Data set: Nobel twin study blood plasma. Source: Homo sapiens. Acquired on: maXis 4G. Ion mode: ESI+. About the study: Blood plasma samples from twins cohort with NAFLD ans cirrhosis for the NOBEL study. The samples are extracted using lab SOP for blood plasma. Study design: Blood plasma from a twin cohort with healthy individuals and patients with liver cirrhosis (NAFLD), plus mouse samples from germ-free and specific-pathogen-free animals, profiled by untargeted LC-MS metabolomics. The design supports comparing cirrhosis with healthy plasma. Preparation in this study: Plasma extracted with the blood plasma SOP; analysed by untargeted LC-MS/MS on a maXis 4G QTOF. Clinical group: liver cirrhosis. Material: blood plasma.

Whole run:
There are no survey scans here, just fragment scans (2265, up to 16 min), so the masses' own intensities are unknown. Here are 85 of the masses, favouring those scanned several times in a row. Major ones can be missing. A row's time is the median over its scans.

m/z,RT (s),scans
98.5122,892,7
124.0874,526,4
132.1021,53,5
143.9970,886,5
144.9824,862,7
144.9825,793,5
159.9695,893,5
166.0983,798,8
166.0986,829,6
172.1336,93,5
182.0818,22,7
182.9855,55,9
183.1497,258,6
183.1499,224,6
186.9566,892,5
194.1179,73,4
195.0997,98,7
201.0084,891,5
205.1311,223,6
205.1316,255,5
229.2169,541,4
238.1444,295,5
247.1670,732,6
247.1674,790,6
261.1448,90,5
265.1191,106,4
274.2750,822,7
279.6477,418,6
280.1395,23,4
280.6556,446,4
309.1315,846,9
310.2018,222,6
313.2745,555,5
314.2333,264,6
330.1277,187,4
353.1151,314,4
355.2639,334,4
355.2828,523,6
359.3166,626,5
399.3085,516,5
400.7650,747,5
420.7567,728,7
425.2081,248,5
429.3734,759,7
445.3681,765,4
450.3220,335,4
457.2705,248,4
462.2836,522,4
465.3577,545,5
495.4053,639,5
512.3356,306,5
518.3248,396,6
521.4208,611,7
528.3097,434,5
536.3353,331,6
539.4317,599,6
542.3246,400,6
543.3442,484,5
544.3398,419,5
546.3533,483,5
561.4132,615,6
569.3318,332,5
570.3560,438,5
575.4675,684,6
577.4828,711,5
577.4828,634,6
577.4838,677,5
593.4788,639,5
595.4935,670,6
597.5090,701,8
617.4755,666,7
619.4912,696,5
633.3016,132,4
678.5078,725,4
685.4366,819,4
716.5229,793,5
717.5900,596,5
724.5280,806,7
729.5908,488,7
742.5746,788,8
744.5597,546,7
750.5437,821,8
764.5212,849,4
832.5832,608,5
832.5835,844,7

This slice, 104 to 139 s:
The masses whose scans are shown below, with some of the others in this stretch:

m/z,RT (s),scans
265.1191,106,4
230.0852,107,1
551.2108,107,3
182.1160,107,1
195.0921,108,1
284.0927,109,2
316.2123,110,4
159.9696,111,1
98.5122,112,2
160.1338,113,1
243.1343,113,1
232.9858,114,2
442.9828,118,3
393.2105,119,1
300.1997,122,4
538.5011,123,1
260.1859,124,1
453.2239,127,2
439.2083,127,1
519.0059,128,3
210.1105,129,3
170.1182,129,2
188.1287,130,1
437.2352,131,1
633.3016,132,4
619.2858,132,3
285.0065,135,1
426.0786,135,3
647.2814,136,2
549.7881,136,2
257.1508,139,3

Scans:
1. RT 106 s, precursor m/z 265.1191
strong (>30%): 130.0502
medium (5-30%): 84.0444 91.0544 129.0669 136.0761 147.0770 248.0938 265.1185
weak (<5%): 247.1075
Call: [M+H]+, C13H16N2O4, NC(=O)CCC(NC(=O)Cc1ccccc1)C(=O)O, Phenylacetylglutamine [level 2].
Peak formulas, by exact mass:
  m/z 265.1185 C13H17N2O4+ precursor
  m/z 247.1075 C13H15N2O3+ (loss of H2O)
  m/z 147.0770 C5H11N2O3+ (*NC(CCC(N)=O)C(=O)O)
  m/z 136.0761 C8H10NO+ (*NC(=O)Cc1ccccc1)
  m/z 130.0502 C5H8NO3+ (*C(CCC(N)=O)C(=O)O)
  m/z 129.0669 C5H9N2O2+
  m/z 91.0544 C7H7+ benzyl/tropylium
  m/z 84.0444 C4H6NO+

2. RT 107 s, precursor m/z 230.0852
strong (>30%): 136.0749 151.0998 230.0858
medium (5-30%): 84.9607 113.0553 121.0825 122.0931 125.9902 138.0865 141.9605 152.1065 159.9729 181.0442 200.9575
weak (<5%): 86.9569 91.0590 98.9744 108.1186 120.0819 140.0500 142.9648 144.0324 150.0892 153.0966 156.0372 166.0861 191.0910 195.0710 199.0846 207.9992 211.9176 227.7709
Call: Best ion formula, uncertain: C10H16NO3S+.

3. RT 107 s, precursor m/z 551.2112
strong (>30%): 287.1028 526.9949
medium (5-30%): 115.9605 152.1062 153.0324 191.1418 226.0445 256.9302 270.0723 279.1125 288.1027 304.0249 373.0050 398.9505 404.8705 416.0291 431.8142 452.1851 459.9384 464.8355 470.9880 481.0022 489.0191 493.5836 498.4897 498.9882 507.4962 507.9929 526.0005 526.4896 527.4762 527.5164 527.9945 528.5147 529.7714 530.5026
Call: Appears at about the same time as scan 1, and together they fit one molecule, C13H16N2O4, as [M+H]+ there and [2M+Na]+ here. So this ion is probably C26H32N4NaO8+.

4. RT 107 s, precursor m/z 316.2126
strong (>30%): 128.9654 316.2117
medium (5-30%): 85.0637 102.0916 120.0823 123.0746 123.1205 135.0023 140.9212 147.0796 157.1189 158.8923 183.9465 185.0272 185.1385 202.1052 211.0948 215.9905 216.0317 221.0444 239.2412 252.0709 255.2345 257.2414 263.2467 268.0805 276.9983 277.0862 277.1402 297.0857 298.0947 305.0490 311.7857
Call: Best ion formula, uncertain: C16H30NO5+. A better scan would help confirm this. Much of the strong signal is not assigned to this ion.

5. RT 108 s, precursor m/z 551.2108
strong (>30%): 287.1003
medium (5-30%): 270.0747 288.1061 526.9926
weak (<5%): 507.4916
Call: Elutes with scan 1, and together they fit one molecule, C13H16N2O4, as [M+H]+ there and [2M+Na]+ here. The ion is then C26H32N4NaO8+.
Peak formulas, by exact mass:
  m/z 270.0747 C13H13NNaO4+

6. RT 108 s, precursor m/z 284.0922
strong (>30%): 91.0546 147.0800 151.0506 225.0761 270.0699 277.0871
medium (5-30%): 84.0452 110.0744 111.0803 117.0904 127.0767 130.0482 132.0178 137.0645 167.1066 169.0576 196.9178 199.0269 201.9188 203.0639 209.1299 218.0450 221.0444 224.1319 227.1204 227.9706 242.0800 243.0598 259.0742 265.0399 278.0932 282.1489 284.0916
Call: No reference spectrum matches. Formula: undetermined. Fragments with one fitting formula: 91.0546 C7H7+, 84.0452 C4H6NO+.

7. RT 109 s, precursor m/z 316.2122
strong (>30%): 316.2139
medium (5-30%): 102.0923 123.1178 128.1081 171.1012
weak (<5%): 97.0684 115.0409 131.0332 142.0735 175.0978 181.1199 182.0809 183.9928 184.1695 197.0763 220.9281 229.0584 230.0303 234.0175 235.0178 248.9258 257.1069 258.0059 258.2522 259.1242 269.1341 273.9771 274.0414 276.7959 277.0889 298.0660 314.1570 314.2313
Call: Ion C16H30NO5+, likely [M+H]+ of C16H29NO5; structure open. A better scan would help confirm this.
Ranked candidates for C16H29NO5 [M+H]+:
  0.28 COC(=O)CCC(=O)OCCN1C(C)(C)CC(O)CC1(C)C
  0.72 not listed
Peak formulas, by exact mass:
  m/z 316.2139 C16H30NO5+ precursor
  m/z 184.1695 C11H22NO+
  m/z 171.1012 C9H15O3+
  m/z 131.0332 C5H7O4+
  m/z 128.1081 C7H14NO+
  m/z 123.1178 C9H15+
  m/z 115.0409 C8H5N+•
  m/z 102.0923 C5H12NO+

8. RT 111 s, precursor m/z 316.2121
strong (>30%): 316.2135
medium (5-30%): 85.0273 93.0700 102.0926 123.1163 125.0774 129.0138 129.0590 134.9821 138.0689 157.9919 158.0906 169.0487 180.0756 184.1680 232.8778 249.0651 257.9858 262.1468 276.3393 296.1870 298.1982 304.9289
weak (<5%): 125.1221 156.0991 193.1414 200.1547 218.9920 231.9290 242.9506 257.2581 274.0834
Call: Best ion formula, uncertain: C16H30NO5+. A better scan would help confirm this.

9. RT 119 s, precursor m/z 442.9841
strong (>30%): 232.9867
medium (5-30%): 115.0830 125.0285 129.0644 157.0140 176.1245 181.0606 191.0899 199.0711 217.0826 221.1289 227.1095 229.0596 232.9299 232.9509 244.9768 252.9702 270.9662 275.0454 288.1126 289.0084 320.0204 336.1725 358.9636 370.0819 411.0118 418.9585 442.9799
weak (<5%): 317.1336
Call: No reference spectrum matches. Tentative formulas, best first: C10H13N4O10P2S+, score 0.15.

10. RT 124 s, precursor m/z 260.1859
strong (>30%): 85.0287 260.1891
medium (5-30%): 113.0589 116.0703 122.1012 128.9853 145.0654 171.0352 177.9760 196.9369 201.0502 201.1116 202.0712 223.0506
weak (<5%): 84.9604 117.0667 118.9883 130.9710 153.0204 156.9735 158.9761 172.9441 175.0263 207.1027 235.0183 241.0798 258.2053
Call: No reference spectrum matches. Formula: undetermined. Mass differences fit C3H9N to 201.1116. Fragments with one fitting formula: 116.0703 C5H10NO2+, 85.0287 C4H5O2+.

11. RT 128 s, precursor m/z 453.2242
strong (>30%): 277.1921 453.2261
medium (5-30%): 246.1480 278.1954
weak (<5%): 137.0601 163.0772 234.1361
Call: Ion C22H33N2O8+, likely [M+H]+ of C22H32N2O8; structure open.
Ranked candidates for C22H32N2O8 [M+H]+:
  0.14 CNCCCC(C#N)(c1ccc(OC2OC(C(=O)O)C(O)C(O)C2O)c(OC)c1)C(C)C (in silico)
  0.03 CNCCCC(C#N)(c1ccc(OC)c(OC2OC(C(=O)O)C(O)C(O)C2O)c1)C(C)C (in silico)
  0.83 not listed
Peak formulas, by exact mass:
  m/z 453.2261 C22H33N2O8+ precursor
  m/z 277.1921 C16H25N2O2+
  m/z 137.0601 C8H9O2+

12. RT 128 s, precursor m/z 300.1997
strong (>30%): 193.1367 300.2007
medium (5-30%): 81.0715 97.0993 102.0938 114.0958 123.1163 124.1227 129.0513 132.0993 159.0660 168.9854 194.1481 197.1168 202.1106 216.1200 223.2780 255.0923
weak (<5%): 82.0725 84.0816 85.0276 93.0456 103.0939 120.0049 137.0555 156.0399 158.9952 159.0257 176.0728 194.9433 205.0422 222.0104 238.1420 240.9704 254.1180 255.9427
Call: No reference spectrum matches. Formula: undetermined. Fragments with one fitting formula: 123.1163 C9H15+, 84.0816 C5H10N+.

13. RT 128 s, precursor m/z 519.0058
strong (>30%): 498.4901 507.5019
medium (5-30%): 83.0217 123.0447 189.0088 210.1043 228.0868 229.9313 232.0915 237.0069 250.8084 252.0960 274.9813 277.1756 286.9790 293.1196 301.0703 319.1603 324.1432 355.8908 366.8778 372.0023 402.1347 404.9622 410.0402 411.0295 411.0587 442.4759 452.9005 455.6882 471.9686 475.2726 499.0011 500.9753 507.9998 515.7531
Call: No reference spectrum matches. Formula: undetermined. Mass differences fit HF to 499.0011. Fragments with one fitting formula: 123.0447 C7H7O2+.

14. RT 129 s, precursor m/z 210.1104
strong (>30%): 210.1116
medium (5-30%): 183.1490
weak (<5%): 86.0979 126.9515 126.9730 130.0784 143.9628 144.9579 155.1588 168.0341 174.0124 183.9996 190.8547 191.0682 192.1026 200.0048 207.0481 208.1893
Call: Best ion formula, uncertain: C9H17NNaO3+. A better scan would help confirm this.

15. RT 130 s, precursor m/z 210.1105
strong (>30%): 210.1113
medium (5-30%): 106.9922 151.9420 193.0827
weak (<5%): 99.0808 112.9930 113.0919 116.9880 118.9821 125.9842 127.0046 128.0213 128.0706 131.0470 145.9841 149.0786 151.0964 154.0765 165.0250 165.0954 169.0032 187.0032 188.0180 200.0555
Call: Best ion formula, uncertain: C9H17NNaO3+. A better scan would help confirm this.

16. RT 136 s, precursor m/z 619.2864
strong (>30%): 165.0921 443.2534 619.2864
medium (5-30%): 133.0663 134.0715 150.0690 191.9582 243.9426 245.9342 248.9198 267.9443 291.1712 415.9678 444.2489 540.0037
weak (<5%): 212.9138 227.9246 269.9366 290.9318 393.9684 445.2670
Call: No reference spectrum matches. Formula: undetermined. Mass differences fit C6H8O6 to 443.2534. Fragments with one fitting formula: 134.0715 C7H8N3+.

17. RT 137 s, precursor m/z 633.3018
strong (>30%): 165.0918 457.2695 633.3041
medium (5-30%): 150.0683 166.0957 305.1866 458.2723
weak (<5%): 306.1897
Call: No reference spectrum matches. Formula: undetermined. Mass differences fit C6H8O6 to 457.2695. Fragments with one fitting formula: 165.0918 C10H13O2+.

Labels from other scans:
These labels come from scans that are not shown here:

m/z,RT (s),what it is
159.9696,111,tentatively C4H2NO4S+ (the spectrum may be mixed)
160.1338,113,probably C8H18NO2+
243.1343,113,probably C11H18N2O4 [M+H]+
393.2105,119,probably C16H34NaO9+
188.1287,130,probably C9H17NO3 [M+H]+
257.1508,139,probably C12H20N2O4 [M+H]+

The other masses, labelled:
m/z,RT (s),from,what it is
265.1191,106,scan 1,"putatively Phenylacetylglutamine, C13H16N2O4 [M+H]+"
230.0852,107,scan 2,tentatively C10H16NO3S+
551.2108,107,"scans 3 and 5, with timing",probably [2M+Na]+ of the molecule that gives 265.1191 (putatively Phenylacetylglutamine)
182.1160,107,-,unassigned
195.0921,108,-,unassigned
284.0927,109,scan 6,unassigned
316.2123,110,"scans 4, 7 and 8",probably C16H29NO5 [M+H]+
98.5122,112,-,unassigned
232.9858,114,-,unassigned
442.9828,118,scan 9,unassigned
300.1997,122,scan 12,unassigned
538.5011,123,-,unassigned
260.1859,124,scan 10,unassigned
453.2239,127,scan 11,probably C22H32N2O8 [M+H]+
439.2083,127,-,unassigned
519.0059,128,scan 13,unassigned
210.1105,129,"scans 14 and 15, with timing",probably [M+Na]+ of the molecule that gives 188.1287 (C9H17NO3)
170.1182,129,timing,probably [M+H-H2O]+ of the molecule that gives 188.1287 (C9H17NO3)
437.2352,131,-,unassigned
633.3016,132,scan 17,unassigned
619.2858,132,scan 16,unassigned
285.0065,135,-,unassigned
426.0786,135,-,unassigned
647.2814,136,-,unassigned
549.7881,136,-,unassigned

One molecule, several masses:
- At 106 s, 2 masses probably come from one molecule, putatively Phenylacetylglutamine (C13H16N2O4): 265.1191 [M+H]+ and 551.2108 [2M+Na]+.
- At 130 s, 3 masses probably come from one molecule, C9H17NO3: 188.1287 [M+H]+, 210.1105 [M+Na]+ and 170.1182 [M+H-H2O]+.